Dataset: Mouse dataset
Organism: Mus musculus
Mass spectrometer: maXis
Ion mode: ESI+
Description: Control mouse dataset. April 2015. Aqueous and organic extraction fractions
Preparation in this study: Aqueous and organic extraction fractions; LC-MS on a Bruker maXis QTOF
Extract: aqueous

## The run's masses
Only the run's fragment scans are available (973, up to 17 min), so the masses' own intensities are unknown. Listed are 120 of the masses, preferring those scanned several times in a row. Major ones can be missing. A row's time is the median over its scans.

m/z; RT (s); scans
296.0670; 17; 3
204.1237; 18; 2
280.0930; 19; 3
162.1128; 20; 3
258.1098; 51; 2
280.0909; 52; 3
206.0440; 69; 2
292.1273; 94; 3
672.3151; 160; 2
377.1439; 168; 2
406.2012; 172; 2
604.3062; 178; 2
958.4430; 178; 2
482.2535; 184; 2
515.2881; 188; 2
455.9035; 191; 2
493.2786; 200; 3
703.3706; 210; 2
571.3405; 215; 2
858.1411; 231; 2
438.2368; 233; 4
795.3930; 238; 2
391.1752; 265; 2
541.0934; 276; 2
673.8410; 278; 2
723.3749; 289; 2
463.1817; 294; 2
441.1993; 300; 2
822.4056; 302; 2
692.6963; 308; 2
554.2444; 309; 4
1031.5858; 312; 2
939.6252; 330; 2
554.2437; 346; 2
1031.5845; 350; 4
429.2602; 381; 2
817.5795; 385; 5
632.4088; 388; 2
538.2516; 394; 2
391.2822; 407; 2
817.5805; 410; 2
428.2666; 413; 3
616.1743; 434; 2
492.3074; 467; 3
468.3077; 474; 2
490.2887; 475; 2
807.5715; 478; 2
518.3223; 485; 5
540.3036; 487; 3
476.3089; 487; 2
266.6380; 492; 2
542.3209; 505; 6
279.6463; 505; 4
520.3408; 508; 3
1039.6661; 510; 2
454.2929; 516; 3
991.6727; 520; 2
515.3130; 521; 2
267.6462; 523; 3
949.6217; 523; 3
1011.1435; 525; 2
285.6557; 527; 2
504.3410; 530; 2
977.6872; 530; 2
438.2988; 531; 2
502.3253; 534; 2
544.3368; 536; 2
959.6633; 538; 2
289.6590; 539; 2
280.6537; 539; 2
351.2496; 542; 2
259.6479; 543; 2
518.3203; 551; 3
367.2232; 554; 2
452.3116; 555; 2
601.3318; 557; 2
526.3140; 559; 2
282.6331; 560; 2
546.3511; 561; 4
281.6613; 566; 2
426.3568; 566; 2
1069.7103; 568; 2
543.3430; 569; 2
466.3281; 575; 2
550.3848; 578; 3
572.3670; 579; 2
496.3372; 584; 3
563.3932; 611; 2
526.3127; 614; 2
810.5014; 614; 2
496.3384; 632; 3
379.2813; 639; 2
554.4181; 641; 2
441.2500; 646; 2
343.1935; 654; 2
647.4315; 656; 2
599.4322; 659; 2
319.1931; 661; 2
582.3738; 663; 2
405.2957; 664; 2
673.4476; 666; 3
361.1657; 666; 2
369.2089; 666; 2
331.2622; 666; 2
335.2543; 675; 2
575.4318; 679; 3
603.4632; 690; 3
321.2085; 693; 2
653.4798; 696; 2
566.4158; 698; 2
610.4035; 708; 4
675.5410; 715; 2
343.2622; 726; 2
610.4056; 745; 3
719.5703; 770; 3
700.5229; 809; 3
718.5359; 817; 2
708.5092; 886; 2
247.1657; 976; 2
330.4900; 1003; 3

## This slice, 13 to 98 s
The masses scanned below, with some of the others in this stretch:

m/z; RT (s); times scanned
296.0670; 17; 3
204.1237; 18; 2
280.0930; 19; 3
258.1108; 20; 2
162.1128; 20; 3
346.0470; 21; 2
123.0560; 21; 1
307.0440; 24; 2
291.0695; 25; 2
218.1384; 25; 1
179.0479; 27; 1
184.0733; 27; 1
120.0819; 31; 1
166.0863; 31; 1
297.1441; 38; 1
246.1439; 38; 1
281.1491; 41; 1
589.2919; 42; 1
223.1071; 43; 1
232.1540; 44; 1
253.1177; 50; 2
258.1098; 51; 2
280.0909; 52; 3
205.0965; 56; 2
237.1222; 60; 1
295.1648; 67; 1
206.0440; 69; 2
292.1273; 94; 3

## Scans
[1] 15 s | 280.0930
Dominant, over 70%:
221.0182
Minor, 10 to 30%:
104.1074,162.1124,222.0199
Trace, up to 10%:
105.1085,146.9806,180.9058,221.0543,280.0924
Tentatively Glycero-3-phosphocholine, C[N+](C)(C)CCOP(=O)([O-])OCC(O)CO or a related isomer (C8H20NO6P, [M+Na]+). This scan alone may not settle the call.
Assigned peaks:
104.1074: C5H14NO+ (C3H6NaO5P lost)
146.9806: C2H5NaO4P+ (C6H15NO2 lost)
162.1124: C7H16NO3+ (CH4NaO3P lost)
221.0182: C5H11NaO6P+ (C3H9N lost)
221.0543: C6H15NaO5P+ (C2H5NO lost)
280.0924: C8H20NNaO6P+ (precursor)
Chance of each structure for C8H20NO6P [M+Na]+:
Glycero-3-phosphocholine, C[N+](C)(C)CCOP(=O)([O-])OCC(O)CO, p=37%
beta-glycerylphosphocholine, C[N+](C)(C)CCOP(=O)([O-])OC(CO)CO, p=6%
other, p=57%

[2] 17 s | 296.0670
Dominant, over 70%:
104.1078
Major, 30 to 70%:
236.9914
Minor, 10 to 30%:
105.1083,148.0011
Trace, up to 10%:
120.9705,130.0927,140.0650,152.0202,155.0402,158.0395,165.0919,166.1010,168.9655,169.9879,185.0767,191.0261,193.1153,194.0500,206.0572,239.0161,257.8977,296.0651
Elutes with scan 1, and together they fit one molecule, C8H20NO6P, as [M+Na]+ there and [M+K]+ here. The ion is then C8H20KNO6P+.

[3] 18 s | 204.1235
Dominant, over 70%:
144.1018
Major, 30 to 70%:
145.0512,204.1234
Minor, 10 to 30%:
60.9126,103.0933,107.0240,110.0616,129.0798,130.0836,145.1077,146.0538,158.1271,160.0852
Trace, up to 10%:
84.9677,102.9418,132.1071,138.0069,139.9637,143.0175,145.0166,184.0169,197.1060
Composition C9H18NO4+; not identified further. This scan alone may not settle the call.

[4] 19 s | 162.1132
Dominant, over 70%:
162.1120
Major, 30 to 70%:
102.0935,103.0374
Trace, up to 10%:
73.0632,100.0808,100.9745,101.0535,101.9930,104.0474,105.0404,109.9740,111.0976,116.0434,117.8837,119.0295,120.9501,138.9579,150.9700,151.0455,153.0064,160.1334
Composition C7H16NO3+; not identified further. This scan alone may not settle the call.

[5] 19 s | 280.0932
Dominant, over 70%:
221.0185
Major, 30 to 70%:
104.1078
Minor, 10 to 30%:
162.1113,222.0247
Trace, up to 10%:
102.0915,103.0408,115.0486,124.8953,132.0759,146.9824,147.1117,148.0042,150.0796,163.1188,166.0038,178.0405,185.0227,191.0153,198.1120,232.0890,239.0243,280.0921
[M+Na]+ of C8H20NO6P; best candidate, uncertain: Glycero-3-phosphocholine, C[N+](C)(C)CCOP(=O)([O-])OCC(O)CO. This scan alone may not settle the call.
Assigned peaks:
146.9824: C2H5NaO4P+ (C6H15NO2 lost)
162.1113: C7H16NO3+ (CH4NaO3P lost)
221.0185: C5H11NaO6P+ (C3H9N lost)
280.0921: C8H20NNaO6P+ (precursor)
Chance of each structure for C8H20NO6P [M+Na]+:
Glycero-3-phosphocholine, C[N+](C)(C)CCOP(=O)([O-])OCC(O)CO, p=52%
beta-glycerylphosphocholine, C[N+](C)(C)CCOP(=O)([O-])OC(CO)CO, p=7%
other, p=41%

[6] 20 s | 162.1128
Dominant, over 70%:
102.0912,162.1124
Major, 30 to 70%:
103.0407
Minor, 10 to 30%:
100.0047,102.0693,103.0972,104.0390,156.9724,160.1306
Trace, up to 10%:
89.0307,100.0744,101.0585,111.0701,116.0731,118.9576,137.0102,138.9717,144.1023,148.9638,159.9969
Composition C7H16NO3+; not identified further.

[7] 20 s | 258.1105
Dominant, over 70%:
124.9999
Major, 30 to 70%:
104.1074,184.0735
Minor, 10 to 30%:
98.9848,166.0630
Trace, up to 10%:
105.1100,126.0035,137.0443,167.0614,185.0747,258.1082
Appears at about the same time as scan 1, and the two masses fit one molecule, C8H20NO6P, as [M+Na]+ there and [M+H]+ here. C8H20NO6P, [M+H]+: Glycero-3-phosphocholine or an isomer (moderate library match). C[N+](C)(C)CCOP(=O)([O-])OCC(O)CO.
Assigned peaks:
98.9848: H4O4P+ (C8H17NO2 lost)
104.1074: C5H14NO+ (C3H7O5P lost)
124.9999: C2H6O4P+ (C6H15NO2 lost)
166.0630: C5H13NO3P+ (C3H8O3 lost)
184.0735: C5H15NO4P+ (C3H6O2 lost)
258.1082: C8H21NO6P+ (precursor)

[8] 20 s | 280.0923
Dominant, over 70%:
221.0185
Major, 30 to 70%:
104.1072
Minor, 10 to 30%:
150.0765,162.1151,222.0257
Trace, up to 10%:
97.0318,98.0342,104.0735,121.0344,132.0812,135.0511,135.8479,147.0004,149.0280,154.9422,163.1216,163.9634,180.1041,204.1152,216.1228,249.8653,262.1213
[M+Na]+ of C8H20NO6P; best candidate, uncertain: Glycero-3-phosphocholine, C[N+](C)(C)CCOP(=O)([O-])OCC(O)CO. This scan alone may not settle the call.
Assigned peaks:
104.1072: C5H14NO+ (C3H6NaO5P lost)
221.0185: C5H11NaO6P+ (C3H9N lost)
Chance of each structure for C8H20NO6P [M+Na]+:
Glycero-3-phosphocholine, C[N+](C)(C)CCOP(=O)([O-])OCC(O)CO, p=54%
beta-glycerylphosphocholine, C[N+](C)(C)CCOP(=O)([O-])OC(CO)CO, p=8%
other, p=38%

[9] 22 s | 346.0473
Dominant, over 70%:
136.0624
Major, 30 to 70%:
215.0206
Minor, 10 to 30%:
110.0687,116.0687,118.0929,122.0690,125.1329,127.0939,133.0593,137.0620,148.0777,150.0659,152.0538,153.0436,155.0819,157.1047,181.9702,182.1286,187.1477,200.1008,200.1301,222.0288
Fragments with one fitting formula: 125.1329 C9H17+. No confident formula. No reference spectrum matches.

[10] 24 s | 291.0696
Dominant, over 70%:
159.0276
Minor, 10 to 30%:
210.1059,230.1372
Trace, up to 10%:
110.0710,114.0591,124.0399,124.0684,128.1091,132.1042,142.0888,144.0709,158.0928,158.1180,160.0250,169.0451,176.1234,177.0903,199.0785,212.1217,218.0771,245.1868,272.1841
Tentatively Inosine, O=c1nc[nH]c2c1ncn2C1OC(CO)C(O)C1O or a related isomer (C10H12N4O5, [M+Na]+). This ion alone may not settle the call.
Assigned peaks:
110.0710: C5H8N3+ (C5H4NNaO5 lost)
124.0399: C6H6NO2+ (C4H6N3NaO3 lost)
159.0276: C5H4N4NaO+ (C5H8O4 lost)

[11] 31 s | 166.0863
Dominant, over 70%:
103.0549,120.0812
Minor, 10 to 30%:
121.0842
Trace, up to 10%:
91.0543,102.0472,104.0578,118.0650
[M+H]+ of C9H11NO2: Phenylalanine, NC(Cc1ccccc1)C(=O)O. Class: Carboxylic acids and derivatives.
Assigned peaks:
91.0543: C7H7+ benzyl/tropylium
103.0549: C8H7+ (CH5NO2 lost)
120.0812: C8H10N+ phenylalanine immonium
Chance of each structure for C9H11NO2 [M+H]+:
Phenylalanine, NC(Cc1ccccc1)C(=O)O, p=93%
other, p=7%

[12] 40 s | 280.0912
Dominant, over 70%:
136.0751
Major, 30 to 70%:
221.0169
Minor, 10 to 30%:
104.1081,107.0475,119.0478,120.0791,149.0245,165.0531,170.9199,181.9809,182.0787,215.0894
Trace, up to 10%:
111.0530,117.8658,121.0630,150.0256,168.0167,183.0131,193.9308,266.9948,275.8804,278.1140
Tentative composition C8H20NNaO6P+. This spectrum alone may not be enough to confirm it.
Assigned peaks:
119.0478: C8H7O+
136.0751: C8H10NO+
181.9809: CH6NNaO6P+ (C7H14 lost)
221.0169: C5H11NaO6P+ (C3H9N lost)
Chance of each structure for C8H20NO6P [M+Na]+:
Glycero-3-phosphocholine, C[N+](C)(C)CCOP(=O)([O-])OCC(O)CO, p=42%
other, p=58%

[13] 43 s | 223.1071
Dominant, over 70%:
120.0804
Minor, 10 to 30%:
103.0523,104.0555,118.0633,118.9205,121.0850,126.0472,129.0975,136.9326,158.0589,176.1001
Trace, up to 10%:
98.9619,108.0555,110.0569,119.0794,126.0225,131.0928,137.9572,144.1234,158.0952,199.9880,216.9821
Ion C11H15N2O3+, likely [M+H]+ of C11H14N2O3; structure open.

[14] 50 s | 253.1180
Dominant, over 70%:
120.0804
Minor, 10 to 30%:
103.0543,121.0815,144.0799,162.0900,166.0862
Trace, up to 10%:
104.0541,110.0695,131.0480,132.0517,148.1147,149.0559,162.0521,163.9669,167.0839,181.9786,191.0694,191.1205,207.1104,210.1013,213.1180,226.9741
Ion C12H17N2O4+, likely [M+H]+ of C12H16N2O4; structure open. Class: Carboxylic acids and derivatives.
Assigned peaks:
103.0543: C8H7+ (C4H10N2O4 lost)
120.0804: C8H10N+ (C4H7NO4 lost)
131.0480: C9H7O+ (C3H10N2O3 lost)
144.0799: C10H10N+ (C2H7NO4 lost)
149.0559: C4H9N2O4+ (C8H8 lost)
162.0900: C10H12NO+ (C2H5NO3 lost)
166.0862: C9H12NO2+ (C3H5NO2 lost)
191.0694: C11H11O3+ (CH6N2O lost)

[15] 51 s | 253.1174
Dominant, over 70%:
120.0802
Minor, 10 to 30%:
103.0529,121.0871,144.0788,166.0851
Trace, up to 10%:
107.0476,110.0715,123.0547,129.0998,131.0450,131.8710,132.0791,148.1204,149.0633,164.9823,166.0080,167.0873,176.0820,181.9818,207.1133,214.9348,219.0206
Ion C12H17N2O4+, likely [M+H]+ of C12H16N2O4; structure open. Class: Carboxylic acids and derivatives.
Assigned peaks:
103.0529: C8H7+ (C4H10N2O4 lost)
120.0802: C8H10N+ (C4H7NO4 lost)
123.0547: C6H7N2O+ (C6H10O3 lost)
131.0450: C4H7N2O3+ (C8H10O lost)
166.0851: C9H12NO2+ (C3H5NO2 lost)
207.1133: C11H15N2O2+ (CH2O2 lost)
Chance of each structure for C12H16N2O4 [M+H]+:
Ser-phe, NC(CO)C(=O)NC(Cc1ccccc1)C(=O)O, p=22%
H-Phe-Ser-OH, NC(Cc1ccccc1)C(=O)NC(CO)C(=O)O, p=7%
NCC(O)C(=O)NC(Cc1ccccc1)C(=O)O (in silico), p=3%
other, p=68%

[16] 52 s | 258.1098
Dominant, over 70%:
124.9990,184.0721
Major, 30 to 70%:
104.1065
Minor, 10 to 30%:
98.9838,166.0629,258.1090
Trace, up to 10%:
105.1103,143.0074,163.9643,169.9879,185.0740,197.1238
C8H20NO6P, [M+H]+: Glycero-3-phosphocholine or an isomer (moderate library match). C[N+](C)(C)CCOP(=O)([O-])OCC(O)CO.
Assigned peaks:
98.9838: H4O4P+ (C8H17NO2 lost)
104.1065: C5H14NO+ (C3H7O5P lost)
124.9990: C2H6O4P+ (C6H15NO2 lost)
166.0629: C5H13NO3P+ (C3H8O3 lost)
184.0721: C5H15NO4P+ (C3H6O2 lost)
258.1090: C8H21NO6P+ (precursor)

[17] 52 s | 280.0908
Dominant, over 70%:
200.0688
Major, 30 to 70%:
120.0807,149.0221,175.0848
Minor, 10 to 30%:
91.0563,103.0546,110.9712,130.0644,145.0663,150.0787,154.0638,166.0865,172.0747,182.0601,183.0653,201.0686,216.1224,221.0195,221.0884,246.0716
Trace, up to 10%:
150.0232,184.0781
Appears at about the same time as scan 16, and together they fit one molecule, C8H20NO6P, as [M+H]+ there and [M+Na]+ here. So this ion is probably C8H20NNaO6P+.

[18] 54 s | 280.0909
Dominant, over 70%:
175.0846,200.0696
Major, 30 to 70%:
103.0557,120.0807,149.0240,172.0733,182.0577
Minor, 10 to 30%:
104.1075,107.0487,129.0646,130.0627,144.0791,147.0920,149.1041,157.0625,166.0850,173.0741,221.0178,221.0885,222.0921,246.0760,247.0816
Elutes with scan 16, and the two masses fit one molecule, C8H20NO6P, as [M+H]+ there and [M+Na]+ here. So this ion is probably C8H20NNaO6P+.

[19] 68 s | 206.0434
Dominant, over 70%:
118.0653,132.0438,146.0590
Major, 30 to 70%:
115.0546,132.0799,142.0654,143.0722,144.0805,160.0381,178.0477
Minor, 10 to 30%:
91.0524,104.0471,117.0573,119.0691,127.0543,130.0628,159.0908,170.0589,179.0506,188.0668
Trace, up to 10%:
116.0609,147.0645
Ion C10H8NO4+, likely [M+H]+ of C10H7NO4; structure open.

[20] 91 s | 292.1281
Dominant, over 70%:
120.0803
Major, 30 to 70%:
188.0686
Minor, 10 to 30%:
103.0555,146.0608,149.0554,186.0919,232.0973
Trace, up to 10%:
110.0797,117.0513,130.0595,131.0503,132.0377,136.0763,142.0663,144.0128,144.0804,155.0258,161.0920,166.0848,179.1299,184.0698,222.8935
Ion C14H18N3O4+, likely [M+H]+ of C14H17N3O4; structure open. This scan alone may not settle the call.
Assigned peaks:
120.0803: C8H10N+ (C6H8N2O4 lost)
136.0763: C8H10NO+ (C6H8N2O3 lost)
144.0804: C10H10N+ (C4H8N2O4 lost)
149.0554: C4H9N2O4+ (C10H9N lost)
161.0920: C6H13N2O3+ (C8H5NO lost)
166.0848: C9H12NO2+ (C5H6N2O2 lost)
186.0919: C12H12NO+ (C2H6N2O3 lost)
232.0973: C13H14NO3+ (CH4N2O lost)
Chance of each structure:
NC(CO)C(=O)NC(Cc1c[nH]c2ccccc12)C(=O)O as [M+H]+, p=17%
2-(ethenoxycarbonylamino)-3-(1H-indol-3-yl)propanoic acid, C=COC(=O)NC(Cc1c[nH]c2ccccc12)C(=O)O as [M+NH4]+, p=5%
other, p=78%

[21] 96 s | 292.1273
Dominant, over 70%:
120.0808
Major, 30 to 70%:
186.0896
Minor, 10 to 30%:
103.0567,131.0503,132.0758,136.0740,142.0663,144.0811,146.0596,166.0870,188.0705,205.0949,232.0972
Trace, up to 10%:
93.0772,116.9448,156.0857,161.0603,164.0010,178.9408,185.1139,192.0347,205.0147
Tentative composition C14H18N3O4+. This scan alone may not settle the call.
Assigned peaks:
120.0808: C8H10N+ (C6H8N2O4 lost)
132.0758: C4H10N3O2+ (C10H8O2 lost)
144.0811: C10H10N+ (C4H8N2O4 lost)
146.0596: C9H8NO+ (C5H10N2O3 lost)
161.0603: C10H9O2+ (C4H9N3O2 lost)
186.0896: C12H12NO+ (C2H6N2O3 lost)
188.0705: C11H10NO2+ (C3H8N2O2 lost)
232.0972: C13H14NO3+ (CH4N2O lost)
Chance of each structure:
NC(CO)C(=O)NC(Cc1c[nH]c2ccccc12)C(=O)O as [M+H]+, p=15%
2-(ethenoxycarbonylamino)-3-(1H-indol-3-yl)propanoic acid, C=COC(=O)NC(Cc1c[nH]c2ccccc12)C(=O)O as [M+NH4]+, p=4%
other, p=81%

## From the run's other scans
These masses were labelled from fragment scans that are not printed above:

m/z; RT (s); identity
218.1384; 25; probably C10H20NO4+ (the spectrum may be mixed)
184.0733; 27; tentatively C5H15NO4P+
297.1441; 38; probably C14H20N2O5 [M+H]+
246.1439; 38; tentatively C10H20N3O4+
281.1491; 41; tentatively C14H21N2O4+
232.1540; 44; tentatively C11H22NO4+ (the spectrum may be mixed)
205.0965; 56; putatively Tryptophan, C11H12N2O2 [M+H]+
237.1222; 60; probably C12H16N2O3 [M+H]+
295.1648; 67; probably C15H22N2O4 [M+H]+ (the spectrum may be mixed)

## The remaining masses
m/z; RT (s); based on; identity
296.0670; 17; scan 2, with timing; probably [M+K]+ of the molecule that gives 258.1108 (tentatively Glycero-3-phosphocholine or an isomer)
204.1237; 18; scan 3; probably C9H18NO4+
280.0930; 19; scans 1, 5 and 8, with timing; probably [M+Na]+ of the molecule that gives 258.1108 (tentatively Glycero-3-phosphocholine or an isomer)
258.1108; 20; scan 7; tentatively Glycero-3-phosphocholine or an isomer, C8H20NO6P [M+H]+
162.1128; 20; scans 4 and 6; probably C7H16NO3+
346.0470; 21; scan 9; no label
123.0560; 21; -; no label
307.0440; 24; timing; probably [M+K]+ of the molecule that gives 291.0695 (tentatively Inosine or an isomer)
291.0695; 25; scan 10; tentatively Inosine or an isomer, C10H12N4O5 [M+Na]+
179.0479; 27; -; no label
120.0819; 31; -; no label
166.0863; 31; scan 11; Phenylalanine, C9H11NO2 [M+H]+
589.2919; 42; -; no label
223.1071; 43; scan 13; probably C11H14N2O3 [M+H]+
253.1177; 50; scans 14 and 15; probably C12H16N2O4 [M+H]+
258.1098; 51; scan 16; tentatively Glycero-3-phosphocholine or an isomer, C8H20NO6P [M+H]+
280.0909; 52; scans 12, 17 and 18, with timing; probably [M+Na]+ of the molecule that gives 258.1098 (tentatively Glycero-3-phosphocholine or an isomer)
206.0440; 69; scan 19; probably C10H7NO4 [M+H]+
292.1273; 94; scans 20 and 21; probably C14H17N3O4 [M+H]+

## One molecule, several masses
- At 20 s, 3 masses probably come from one molecule, tentatively Glycero-3-phosphocholine or an isomer (C8H20NO6P): 258.1108 [M+H]+, 280.0930 [M+Na]+ and 296.0670 [M+K]+.
- At 25 s, 2 masses probably come from one molecule, tentatively Inosine or an isomer (C10H12N4O5): 291.0695 [M+Na]+ and 307.0440 [M+K]+.
- At 51 s, 2 masses probably come from one molecule, tentatively Glycero-3-phosphocholine or an isomer (C8H20NO6P): 258.1098 [M+H]+ and 280.0909 [M+Na]+.